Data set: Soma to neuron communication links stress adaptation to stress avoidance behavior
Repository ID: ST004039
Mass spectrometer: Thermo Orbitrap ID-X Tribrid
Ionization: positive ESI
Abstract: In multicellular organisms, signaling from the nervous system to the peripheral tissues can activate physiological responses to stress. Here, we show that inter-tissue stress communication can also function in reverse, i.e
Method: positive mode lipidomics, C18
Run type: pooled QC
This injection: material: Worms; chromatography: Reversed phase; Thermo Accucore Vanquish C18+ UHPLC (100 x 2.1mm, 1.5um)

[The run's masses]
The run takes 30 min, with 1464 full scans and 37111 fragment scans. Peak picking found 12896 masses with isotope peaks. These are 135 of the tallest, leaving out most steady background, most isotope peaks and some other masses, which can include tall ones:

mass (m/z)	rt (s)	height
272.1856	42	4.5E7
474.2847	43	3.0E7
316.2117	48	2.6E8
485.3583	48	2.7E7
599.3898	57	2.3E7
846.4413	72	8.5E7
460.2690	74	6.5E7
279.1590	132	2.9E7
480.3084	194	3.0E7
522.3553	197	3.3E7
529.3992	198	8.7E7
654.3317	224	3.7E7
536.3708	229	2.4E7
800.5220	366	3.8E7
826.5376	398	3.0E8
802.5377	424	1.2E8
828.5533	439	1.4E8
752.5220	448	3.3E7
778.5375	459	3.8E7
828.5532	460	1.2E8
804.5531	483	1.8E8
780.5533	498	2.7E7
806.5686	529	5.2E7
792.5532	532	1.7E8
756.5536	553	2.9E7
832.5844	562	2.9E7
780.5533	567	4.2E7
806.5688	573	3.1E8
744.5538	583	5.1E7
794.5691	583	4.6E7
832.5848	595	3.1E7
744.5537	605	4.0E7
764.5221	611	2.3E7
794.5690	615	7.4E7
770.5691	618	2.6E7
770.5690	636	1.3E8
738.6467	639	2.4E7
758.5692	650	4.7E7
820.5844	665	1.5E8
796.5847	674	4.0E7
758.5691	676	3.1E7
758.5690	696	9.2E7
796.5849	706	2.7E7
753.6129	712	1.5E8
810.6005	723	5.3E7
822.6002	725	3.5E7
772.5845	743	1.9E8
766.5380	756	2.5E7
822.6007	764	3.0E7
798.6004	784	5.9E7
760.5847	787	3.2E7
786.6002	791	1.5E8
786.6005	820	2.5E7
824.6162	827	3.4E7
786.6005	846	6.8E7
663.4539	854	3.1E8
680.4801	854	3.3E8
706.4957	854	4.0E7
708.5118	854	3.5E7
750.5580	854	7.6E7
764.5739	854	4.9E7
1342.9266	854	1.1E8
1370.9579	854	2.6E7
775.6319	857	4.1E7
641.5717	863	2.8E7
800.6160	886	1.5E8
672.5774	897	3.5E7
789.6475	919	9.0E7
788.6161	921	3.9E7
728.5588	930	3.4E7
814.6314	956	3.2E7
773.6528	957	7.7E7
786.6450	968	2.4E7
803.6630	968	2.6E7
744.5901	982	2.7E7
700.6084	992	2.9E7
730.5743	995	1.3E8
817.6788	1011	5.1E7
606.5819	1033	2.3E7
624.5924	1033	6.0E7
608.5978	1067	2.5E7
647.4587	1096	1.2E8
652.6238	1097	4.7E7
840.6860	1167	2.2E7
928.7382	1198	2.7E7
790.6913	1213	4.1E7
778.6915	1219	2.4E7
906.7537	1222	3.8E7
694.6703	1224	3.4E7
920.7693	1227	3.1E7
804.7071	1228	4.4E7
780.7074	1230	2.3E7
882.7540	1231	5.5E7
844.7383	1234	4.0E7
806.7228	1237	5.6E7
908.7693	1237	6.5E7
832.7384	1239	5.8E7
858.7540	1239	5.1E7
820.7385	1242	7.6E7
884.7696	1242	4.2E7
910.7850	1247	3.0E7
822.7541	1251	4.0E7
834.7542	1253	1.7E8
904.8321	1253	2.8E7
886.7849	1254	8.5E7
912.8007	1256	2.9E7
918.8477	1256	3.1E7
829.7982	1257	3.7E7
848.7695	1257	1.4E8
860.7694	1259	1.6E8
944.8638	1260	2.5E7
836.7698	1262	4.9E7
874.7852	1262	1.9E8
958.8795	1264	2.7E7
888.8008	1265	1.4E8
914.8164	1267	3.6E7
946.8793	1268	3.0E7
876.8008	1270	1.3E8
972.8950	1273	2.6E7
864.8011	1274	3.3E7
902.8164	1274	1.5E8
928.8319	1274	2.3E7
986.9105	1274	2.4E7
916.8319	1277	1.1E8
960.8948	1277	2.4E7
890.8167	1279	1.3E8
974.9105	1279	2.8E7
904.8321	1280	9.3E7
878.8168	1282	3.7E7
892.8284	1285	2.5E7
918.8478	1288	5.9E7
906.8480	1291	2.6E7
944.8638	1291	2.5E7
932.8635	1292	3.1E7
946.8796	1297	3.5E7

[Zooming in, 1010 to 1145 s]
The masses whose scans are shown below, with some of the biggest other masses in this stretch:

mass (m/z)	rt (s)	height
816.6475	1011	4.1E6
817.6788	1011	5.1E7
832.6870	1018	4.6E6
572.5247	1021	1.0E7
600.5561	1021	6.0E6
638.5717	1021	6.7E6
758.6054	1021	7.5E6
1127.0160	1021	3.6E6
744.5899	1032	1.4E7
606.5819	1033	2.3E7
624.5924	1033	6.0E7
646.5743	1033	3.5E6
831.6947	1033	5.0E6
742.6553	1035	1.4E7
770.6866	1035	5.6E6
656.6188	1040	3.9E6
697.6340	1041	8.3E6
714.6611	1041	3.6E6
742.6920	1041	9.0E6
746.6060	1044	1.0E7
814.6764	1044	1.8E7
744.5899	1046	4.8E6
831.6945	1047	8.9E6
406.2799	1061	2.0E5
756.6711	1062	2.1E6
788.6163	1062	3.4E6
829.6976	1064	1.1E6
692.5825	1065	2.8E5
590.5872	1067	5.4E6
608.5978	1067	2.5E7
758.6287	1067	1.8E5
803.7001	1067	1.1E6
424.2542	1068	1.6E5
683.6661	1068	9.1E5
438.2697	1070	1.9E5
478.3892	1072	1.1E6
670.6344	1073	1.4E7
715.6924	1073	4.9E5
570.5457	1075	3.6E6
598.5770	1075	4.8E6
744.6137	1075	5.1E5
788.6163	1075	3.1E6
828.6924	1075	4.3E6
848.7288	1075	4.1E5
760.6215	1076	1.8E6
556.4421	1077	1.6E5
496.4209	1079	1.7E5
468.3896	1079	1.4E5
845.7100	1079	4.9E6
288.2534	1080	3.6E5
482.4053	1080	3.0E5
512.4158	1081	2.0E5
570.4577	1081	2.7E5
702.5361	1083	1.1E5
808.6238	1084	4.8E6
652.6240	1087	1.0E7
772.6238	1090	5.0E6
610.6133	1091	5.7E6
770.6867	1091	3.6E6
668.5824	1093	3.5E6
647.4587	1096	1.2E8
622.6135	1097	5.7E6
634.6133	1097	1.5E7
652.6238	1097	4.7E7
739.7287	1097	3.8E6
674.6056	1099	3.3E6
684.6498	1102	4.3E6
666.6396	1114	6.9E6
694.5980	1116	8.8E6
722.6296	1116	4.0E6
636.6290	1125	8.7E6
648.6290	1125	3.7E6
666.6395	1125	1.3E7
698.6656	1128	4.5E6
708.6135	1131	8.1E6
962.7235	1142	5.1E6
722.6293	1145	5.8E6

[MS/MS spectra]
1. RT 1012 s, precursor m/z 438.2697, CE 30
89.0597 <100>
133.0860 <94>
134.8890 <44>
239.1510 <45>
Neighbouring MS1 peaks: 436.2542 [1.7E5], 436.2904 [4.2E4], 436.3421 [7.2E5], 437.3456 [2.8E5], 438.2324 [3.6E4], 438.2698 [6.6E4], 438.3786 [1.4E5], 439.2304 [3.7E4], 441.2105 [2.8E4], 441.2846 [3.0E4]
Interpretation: Ion formula probably C20H40NO9+. This ion alone may not settle the call. The spectrum may be mixed.
Peak assignments: m/z 239.1510 C13H21NO3+•; m/z 133.0860 C6H13O3+; m/z 89.0597 C4H9O2+

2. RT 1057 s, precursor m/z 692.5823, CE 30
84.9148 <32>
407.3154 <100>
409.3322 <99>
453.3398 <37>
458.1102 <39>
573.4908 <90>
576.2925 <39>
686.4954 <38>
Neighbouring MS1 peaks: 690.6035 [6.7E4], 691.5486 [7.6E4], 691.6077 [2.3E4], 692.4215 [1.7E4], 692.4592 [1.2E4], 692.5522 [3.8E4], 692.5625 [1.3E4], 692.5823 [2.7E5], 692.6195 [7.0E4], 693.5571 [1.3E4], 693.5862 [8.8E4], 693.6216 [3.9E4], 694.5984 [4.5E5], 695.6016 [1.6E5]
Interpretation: Ion formula probably C42H78NO6+. A better scan would help confirm this.

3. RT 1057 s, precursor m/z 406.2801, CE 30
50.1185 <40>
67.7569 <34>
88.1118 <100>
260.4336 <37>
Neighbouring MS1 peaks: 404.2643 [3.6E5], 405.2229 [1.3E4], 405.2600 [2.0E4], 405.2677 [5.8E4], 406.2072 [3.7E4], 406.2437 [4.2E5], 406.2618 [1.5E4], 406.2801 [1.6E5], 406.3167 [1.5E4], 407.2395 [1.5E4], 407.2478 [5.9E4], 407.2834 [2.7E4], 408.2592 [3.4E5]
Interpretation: Ion formula probably C20H40NO7+. A better scan would help confirm this. Much of the strong signal is not assigned to this ion. The spectrum may be mixed.

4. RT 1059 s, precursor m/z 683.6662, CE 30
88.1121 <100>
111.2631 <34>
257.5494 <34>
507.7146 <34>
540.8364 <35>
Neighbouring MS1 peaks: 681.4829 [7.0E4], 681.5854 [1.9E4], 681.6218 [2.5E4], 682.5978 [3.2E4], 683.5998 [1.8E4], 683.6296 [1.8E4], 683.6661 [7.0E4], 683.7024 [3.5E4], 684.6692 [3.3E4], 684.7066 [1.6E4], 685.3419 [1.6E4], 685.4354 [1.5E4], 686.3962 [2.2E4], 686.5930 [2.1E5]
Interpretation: Ion formula probably C42H87N2O4+. A better scan would help confirm this. Much of the strong signal is not assigned to this ion. The spectrum may be mixed.

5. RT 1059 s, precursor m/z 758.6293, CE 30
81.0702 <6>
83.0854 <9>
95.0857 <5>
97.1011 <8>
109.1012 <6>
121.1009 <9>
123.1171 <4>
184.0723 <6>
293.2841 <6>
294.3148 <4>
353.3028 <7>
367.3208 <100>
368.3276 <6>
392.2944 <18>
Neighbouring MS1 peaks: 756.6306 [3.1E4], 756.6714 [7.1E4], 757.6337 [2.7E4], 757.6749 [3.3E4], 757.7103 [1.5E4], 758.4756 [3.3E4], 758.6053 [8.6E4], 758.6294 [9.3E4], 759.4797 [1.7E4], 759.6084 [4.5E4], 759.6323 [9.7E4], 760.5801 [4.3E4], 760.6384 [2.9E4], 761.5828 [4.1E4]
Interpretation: Ranked ion formulas (unconfirmed): C47H84NO6+, score 0.88. Top candidate: [M+NH4]+ of C47H80O6. Under C47H84NO6+: fragments: 392.2944 C27H38NO+, 367.3208 C23H43O3+, 294.3148 C20H40N+, 293.2841 C20H37O+, 123.1171 C9H15+, 121.1009 C9H13+, 109.1012 C8H13+, 97.1011 C7H13+, 95.0857 C7H11+, 83.0854 C6H11+, 81.0702 C6H9+. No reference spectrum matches. The spectrum may be mixed.

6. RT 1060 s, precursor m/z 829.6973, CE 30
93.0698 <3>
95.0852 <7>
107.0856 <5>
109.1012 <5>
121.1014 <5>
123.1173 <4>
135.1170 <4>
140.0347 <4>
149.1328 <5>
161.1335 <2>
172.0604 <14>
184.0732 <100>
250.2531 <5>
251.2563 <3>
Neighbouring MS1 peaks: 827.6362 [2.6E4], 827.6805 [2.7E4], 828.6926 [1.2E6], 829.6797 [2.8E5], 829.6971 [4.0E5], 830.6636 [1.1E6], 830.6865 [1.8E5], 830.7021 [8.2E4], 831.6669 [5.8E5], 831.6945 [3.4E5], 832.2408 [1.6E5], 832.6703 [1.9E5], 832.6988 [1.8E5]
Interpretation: By mass alone: 172.0604 C7H10NO4+, 109.1012 C8H13+, 95.0852 C7H11+. Formula: undetermined. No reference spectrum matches.

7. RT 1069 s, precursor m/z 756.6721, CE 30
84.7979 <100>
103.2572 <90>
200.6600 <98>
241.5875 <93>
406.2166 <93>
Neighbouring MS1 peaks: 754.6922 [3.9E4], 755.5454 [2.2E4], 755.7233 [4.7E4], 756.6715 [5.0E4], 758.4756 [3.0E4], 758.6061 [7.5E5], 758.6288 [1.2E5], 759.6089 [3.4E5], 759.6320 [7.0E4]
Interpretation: Ion formula probably C45H90NO7+. A better scan would help confirm this. Much of the strong signal is not assigned to this ion.

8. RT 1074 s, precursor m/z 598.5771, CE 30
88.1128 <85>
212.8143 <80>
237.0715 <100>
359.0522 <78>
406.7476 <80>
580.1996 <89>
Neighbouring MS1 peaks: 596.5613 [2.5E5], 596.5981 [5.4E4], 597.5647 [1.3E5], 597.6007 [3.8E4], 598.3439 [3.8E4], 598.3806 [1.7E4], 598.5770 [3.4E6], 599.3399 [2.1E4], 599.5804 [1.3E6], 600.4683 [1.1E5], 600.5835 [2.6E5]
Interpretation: Ion formula probably C37H76NO4+. Much of the strong signal is not assigned to this ion.

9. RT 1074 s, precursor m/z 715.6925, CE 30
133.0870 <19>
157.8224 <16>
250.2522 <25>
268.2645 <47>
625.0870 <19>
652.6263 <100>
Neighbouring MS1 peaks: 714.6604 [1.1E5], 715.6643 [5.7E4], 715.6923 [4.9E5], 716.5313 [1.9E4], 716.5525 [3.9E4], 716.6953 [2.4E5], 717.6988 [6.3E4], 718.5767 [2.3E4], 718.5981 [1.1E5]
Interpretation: Ion formula probably C43H91N2O5+. A better scan would help confirm this.

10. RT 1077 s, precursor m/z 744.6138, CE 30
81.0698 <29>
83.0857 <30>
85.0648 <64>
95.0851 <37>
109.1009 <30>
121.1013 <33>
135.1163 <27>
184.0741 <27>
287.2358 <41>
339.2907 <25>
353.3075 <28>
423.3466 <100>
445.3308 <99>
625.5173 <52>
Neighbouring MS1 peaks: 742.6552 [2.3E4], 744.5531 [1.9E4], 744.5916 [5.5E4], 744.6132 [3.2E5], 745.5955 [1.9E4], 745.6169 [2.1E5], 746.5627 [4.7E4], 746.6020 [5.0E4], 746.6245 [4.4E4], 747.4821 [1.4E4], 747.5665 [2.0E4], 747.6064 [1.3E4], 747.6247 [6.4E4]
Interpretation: Ion formula probably C46H82NO6+. Class: Glycerolipids.
Peak assignments: m/z 625.5173 C41H69O4+ (loss of C5H13NO2); m/z 445.3308 C28H45O4+; m/z 423.3466 C26H47O4+; m/z 353.3075 C25H39N+•; m/z 339.2907 C24H37N+•; m/z 287.2358 C20H31O+; m/z 135.1163 C10H15+; m/z 121.1013 C9H13+; m/z 109.1009 C8H13+; m/z 95.0851 C7H11+; m/z 85.0648 C5H9O+; m/z 83.0857 C6H11+; m/z 81.0698 C6H9+

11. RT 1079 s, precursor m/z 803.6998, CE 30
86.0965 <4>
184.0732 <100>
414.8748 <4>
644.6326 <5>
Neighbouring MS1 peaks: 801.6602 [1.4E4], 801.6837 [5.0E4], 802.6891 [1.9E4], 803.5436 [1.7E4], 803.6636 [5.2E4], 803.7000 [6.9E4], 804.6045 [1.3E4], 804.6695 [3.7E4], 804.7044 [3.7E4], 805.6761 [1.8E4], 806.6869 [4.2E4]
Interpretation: [M+H]+ of SM 41:0;O2, C46H95N2O6P.
Peak assignments: m/z 644.6326 C43H82NO2+; m/z 184.0732 C5H15NO4P+; m/z 86.0965 C5H12N+

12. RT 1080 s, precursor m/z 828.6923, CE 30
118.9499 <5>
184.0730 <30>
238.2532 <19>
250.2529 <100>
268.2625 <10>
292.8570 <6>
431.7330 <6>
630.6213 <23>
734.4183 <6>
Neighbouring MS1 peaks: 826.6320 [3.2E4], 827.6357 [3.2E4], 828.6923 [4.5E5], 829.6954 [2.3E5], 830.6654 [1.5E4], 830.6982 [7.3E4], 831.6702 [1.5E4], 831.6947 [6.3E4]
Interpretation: [M+H]+ of HexCer 42:1;O3, C48H93NO9.
Peak assignments: m/z 268.2625 C17H34NO+; m/z 250.2529 C17H32N+; m/z 238.2532 C16H32N+

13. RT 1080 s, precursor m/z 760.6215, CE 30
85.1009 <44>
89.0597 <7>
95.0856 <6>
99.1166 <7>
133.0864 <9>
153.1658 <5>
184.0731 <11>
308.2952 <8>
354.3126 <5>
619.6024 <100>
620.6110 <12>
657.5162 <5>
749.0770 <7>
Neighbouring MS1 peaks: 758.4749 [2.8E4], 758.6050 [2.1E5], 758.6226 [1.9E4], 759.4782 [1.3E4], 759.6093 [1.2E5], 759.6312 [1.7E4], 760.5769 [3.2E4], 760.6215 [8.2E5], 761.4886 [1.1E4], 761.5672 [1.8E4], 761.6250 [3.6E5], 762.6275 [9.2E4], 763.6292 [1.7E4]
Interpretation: Composition C43H87NO7P+; not identified further. Class: Glycerophospholipids.
Peak assignments: m/z 619.6024 C41H79O3+ (loss of C2H8NO4P); m/z 308.2952 C20H38NO+; m/z 184.0731 C5H15NO4P+; m/z 99.1166 C7H15+; m/z 95.0856 C7H11+; m/z 85.1009 C6H13+

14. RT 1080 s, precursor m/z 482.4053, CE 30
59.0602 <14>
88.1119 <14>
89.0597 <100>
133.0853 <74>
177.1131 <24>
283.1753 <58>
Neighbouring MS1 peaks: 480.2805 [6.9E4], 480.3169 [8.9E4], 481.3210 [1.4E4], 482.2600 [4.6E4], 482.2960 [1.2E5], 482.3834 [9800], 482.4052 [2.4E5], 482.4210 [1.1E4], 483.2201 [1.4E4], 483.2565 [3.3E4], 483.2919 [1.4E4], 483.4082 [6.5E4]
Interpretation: Likely formula C25H52O7 ([M+NH4]+, ion C25H56NO7+). Class: Organooxygen compounds.
Ranked candidates for C25H52O7 [M+NH4]+: 0.28 CCCCCCCCCCCCCOCCOCCOCCOCCOCCOCCO; 0.06 CCCCCCCCCCCC(C)OCCOCCOCCOCCOCCOCCO (in silico); 0.66 not listed
Peak assignments: m/z 283.1753 C12H27O7+ (loss of C13H29N)

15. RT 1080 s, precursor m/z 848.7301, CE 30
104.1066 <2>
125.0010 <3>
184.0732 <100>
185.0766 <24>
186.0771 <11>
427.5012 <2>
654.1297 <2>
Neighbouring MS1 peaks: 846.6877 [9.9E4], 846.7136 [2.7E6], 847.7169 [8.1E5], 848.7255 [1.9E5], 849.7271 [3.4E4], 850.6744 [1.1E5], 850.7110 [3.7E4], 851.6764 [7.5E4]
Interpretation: Ion formula probably C48H100N2O7P+. What was isolated is the M+1 isotope of that ion.

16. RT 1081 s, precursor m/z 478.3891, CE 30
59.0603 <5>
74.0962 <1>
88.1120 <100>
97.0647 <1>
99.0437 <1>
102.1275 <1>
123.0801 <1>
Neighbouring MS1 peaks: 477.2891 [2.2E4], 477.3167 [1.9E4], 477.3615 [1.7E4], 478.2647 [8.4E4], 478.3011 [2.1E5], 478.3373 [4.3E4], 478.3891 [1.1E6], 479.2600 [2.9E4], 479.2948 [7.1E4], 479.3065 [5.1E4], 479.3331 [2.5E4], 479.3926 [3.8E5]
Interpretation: Ion formula probably C29H52NO4+.
Peak assignments: m/z 88.1120 C5H14N+

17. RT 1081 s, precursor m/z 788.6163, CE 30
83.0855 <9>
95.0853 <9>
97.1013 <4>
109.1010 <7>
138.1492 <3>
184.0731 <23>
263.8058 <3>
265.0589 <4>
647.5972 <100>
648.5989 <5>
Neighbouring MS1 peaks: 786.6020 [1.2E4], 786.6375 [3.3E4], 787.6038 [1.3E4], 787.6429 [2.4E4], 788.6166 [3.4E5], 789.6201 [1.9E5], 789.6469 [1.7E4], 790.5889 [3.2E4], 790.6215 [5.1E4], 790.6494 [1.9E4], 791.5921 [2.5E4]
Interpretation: Composition C44H87NO8P+; not identified further. Class: Glycerophospholipids.
Peak assignments: m/z 647.5972 C42H79O4+ (loss of C2H8NO4P); m/z 184.0731 C5H15NO4P+; m/z 109.1010 C8H13+; m/z 97.1013 C7H13+; m/z 95.0853 C7H11+; m/z 83.0855 C6H11+

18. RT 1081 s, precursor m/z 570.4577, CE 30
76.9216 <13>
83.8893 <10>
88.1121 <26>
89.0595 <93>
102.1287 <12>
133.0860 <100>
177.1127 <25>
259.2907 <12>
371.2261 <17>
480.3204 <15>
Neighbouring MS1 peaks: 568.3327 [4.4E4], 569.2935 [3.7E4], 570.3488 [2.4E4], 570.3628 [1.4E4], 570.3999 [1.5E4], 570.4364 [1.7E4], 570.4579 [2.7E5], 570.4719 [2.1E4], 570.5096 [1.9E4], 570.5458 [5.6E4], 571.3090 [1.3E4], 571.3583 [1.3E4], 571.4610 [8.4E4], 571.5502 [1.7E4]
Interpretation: Composition C29H64NO9+; not identified further. Class: Organooxygen compounds.
Peak assignments: m/z 371.2261 C16H35O9+ (loss of C13H29N); m/z 177.1127 C8H17O4+; m/z 133.0860 C6H13O3+; m/z 89.0595 C4H9O2+

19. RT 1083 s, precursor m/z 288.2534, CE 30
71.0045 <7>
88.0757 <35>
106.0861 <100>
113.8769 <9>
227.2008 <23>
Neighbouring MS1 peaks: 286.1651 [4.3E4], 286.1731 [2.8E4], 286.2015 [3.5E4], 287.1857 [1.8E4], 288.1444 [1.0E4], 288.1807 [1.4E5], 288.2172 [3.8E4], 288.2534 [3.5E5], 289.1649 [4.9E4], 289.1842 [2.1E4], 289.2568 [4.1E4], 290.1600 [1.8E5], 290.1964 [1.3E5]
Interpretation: Lauryl diethanolamide, CCCCCCCCCCCC(=O)N(CCO)CCO or a close isomer (C16H33NO3, [M+H]+). Class: Fatty Acyls.
Ranked candidates for C16H33NO3 [M+H]+: 0.16 Lauryl diethanolamide, CCCCCCCCCCCC(=O)N(CCO)CCO; 0.84 not listed
Peak assignments: m/z 227.2008 C14H27O2+ (loss of C2H7NO); m/z 106.0861 C4H12NO2+ (loss of C12H22O); m/z 88.0757 C4H10NO+

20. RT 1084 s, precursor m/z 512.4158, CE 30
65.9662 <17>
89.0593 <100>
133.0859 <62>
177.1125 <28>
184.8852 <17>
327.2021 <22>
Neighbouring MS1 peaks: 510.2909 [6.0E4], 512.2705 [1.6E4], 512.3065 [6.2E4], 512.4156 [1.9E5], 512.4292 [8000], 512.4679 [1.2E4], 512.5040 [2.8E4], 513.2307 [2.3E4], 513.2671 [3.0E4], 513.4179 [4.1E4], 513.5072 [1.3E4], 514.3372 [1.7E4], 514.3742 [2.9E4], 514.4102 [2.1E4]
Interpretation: Likely formula C26H54O8 ([M+NH4]+, ion C26H58NO8+). Class: Organooxygen compounds.
Peak assignments: m/z 177.1125 C8H17O4+; m/z 133.0859 C6H13O3+; m/z 89.0593 C4H9O2+

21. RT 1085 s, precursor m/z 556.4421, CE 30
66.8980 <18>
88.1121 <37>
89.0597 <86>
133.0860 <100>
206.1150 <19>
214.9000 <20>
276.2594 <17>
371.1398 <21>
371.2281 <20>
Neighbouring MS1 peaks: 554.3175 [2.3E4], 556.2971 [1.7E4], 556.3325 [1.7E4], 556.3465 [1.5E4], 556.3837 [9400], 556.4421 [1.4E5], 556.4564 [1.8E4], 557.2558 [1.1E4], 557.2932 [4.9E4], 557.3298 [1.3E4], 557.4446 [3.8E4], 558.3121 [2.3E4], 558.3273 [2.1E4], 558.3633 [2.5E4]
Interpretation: Composition C28H62NO9+; not identified further. Class: Organooxygen compounds.
Peak assignments: m/z 133.0860 C6H13O3+; m/z 89.0597 C4H9O2+

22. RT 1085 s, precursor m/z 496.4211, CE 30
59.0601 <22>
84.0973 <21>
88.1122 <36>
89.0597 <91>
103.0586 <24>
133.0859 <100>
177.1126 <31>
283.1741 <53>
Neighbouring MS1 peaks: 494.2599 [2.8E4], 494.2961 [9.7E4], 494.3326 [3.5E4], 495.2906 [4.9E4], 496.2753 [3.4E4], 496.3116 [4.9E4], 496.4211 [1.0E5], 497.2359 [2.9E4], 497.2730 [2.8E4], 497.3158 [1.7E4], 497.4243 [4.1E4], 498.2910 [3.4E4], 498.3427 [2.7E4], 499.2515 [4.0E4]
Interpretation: Composition C26H58NO7+; not identified further.
Peak assignments: m/z 283.1741 C12H27O7+

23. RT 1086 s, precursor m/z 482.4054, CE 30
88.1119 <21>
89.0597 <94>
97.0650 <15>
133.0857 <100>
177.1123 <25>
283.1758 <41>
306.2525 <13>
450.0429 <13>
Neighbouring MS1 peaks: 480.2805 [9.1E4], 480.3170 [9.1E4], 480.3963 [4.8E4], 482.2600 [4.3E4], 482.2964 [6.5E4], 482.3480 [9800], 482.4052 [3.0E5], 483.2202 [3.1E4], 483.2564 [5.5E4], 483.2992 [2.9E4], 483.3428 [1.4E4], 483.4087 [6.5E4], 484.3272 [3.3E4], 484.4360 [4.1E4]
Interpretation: Composition C25H56NO7+; not identified further. Class: Organooxygen compounds.
Peak assignments: m/z 97.0650 C6H9O+

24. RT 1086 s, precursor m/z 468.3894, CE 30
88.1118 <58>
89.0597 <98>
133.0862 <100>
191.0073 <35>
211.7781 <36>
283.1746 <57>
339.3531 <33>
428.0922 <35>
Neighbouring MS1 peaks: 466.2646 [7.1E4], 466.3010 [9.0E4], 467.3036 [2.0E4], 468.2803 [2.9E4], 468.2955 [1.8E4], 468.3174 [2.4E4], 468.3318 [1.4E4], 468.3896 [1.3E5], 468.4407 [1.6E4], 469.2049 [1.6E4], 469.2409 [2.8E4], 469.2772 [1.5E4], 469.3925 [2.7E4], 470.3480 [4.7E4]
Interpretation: Ion formula probably C24H54NO7+.
Peak assignments: m/z 283.1746 C12H27O7+ (loss of C12H27N)

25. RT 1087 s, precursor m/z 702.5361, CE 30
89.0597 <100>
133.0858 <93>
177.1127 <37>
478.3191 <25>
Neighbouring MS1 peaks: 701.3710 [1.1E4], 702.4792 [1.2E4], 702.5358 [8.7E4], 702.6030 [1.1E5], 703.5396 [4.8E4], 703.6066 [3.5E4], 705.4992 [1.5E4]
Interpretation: Likely formula C35H72O12 ([M+NH4]+, ion C35H76NO12+). Class: Organooxygen compounds. The spectrum may be mixed.
Ranked candidates for C35H72O12 [M+NH4]+: 0.49 CCCCCCCCCCCCCOCCOCCOCCOCCOCCOCCOCCOCCOCCOCCOCCO; 0.03 CC(C)CCCCCCCCCCOCCOCCOCCOCCOCCOCCOCCOCCOCCOCCOCCO; 0.48 not listed
Peak assignments: m/z 177.1127 C8H17O4+; m/z 133.0858 C6H13O3+; m/z 89.0597 C4H9O2+

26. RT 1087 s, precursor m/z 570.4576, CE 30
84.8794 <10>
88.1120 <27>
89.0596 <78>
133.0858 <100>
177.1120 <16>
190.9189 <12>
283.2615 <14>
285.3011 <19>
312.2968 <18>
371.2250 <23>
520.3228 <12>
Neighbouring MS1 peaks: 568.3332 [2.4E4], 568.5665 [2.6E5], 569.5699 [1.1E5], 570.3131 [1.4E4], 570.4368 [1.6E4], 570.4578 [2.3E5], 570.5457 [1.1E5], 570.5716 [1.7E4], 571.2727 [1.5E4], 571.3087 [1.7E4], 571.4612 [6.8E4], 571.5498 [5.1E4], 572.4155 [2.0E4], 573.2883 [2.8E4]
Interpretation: Composition C29H64NO9+; not identified further. Class: Organooxygen compounds.
Peak assignments: m/z 177.1120 C8H17O4+; m/z 133.0858 C6H13O3+; m/z 89.0596 C4H9O2+

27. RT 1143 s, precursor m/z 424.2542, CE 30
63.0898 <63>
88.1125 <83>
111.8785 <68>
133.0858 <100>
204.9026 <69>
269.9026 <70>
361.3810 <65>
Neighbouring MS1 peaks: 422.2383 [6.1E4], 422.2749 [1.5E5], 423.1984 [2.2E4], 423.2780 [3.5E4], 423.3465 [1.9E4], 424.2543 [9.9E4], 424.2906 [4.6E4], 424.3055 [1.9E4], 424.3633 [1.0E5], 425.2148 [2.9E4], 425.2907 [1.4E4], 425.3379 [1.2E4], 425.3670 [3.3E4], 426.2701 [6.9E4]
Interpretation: Ion formula probably C19H38NO9+. This ion alone may not settle the call. Much of the strong signal is not assigned to this ion. The spectrum may be mixed.

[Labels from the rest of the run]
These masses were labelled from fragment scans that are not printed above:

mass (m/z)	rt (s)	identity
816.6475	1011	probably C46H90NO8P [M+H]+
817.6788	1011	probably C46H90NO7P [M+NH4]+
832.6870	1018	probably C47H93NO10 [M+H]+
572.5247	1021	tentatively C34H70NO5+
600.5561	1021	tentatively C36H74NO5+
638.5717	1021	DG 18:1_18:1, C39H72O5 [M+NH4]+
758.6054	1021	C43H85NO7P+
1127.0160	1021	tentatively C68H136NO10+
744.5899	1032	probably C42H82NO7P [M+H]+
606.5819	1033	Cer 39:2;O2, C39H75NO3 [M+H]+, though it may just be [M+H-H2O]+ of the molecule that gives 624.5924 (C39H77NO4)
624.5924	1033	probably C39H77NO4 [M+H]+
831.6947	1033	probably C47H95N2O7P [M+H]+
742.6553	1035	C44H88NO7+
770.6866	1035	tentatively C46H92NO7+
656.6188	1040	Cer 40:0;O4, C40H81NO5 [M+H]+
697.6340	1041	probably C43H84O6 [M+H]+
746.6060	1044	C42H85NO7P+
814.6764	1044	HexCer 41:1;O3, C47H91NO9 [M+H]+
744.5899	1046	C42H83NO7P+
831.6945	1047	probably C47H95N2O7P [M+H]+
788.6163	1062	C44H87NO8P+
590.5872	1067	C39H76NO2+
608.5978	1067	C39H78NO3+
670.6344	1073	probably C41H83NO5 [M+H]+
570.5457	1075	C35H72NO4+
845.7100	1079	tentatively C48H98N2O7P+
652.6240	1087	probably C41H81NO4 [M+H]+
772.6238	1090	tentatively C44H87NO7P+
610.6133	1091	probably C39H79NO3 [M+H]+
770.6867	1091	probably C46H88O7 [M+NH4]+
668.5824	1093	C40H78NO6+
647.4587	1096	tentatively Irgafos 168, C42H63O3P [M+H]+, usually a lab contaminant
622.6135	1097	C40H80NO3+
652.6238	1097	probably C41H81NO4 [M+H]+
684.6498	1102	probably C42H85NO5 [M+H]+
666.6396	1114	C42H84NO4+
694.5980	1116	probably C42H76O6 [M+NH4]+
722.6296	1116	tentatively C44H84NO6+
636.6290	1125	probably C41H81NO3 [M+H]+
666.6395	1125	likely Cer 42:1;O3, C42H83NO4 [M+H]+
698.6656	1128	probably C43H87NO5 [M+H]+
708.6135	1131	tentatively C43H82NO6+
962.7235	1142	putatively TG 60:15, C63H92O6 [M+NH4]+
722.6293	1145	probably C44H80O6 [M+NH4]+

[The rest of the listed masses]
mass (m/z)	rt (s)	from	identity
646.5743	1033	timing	probably [M+Na]+ of the molecule that gives 624.5924 (C39H77NO4)
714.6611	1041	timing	probably [M+NH4]+ of the molecule that gives 697.6340 (C43H84O6)
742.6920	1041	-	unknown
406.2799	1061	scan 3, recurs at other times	tentatively C20H40NO7+ (the spectrum may be mixed) (perhaps background, or a peak's tail)
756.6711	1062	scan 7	tentatively C45H90NO7+ (the spectrum may be mixed)
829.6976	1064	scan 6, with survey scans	probably an isotope peak of 828.6924
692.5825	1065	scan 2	tentatively C42H78NO6+
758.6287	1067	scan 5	unknown
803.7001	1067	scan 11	SM 41:0;O2, C46H95N2O6P [M+H]+
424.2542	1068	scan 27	tentatively C19H38NO9+ (the spectrum may be mixed)
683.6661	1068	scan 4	tentatively C42H87N2O4+ (the spectrum may be mixed)
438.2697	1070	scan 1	tentatively C20H40NO9+ (the spectrum may be mixed)
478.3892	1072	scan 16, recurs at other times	tentatively C29H52NO4+ (perhaps background, or a peak's tail)
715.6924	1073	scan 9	tentatively C43H91N2O5+
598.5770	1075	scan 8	tentatively C37H76NO4+ (the spectrum may be mixed)
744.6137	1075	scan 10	tentatively C46H82NO6+
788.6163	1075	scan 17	C44H87NO8P+
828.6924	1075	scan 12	HexCer 42:1;O3, C48H93NO9 [M+H]+
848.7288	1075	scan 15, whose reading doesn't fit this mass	unknown
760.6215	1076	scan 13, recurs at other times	C43H87NO7P+ (perhaps background, or a peak's tail)
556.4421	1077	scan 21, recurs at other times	C28H62NO9+ (perhaps background, or a peak's tail)
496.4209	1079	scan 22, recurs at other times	C26H58NO7+ (perhaps background, or a peak's tail)
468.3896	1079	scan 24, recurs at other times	tentatively C24H54NO7+ (perhaps background, or a peak's tail)
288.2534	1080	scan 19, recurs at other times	Lauryl diethanolamide or an isomer, C16H33NO3 [M+H]+, usually a lab contaminant (perhaps background, or a peak's tail)
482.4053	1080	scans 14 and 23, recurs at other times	probably C25H52O7 [M+NH4]+ (perhaps background, or a peak's tail)
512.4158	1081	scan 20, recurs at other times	probably C26H54O8 [M+NH4]+ (perhaps background, or a peak's tail)
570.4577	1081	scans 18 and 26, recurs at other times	C29H64NO9+ (perhaps background, or a peak's tail)
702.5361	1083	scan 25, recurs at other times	probably C35H72O12 [M+NH4]+ (the spectrum may be mixed) (perhaps background, or a peak's tail)
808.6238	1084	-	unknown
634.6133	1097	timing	probably [M+H-H2O]+ of the molecule that gives 652.6238 (C41H81NO4)
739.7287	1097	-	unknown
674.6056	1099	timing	probably [M+Na]+ of the molecule that gives 652.6238 (C41H81NO4)
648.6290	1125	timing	probably [M+H-H2O]+ of the molecule that gives 666.6395 (likely Cer 42:1;O3)

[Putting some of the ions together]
- At 1033 s, 2 masses probably come from one molecule, C39H77NO4: 624.5924 [M+H]+ and 646.5743 [M+Na]+.
- At 1041 s, 2 masses probably come from one molecule, C43H84O6: 697.6340 [M+H]+ and 714.6611 [M+NH4]+.
- At 1097 s, 3 masses probably come from one molecule, C41H81NO4: 652.6238 [M+H]+, 674.6056 [M+Na]+ and 634.6133 [M+H-H2O]+.
- At 1125 s, 2 masses probably come from one molecule, likely Cer 42:1;O3 (C42H83NO4): 666.6395 [M+H]+ and 648.6290 [M+H-H2O]+.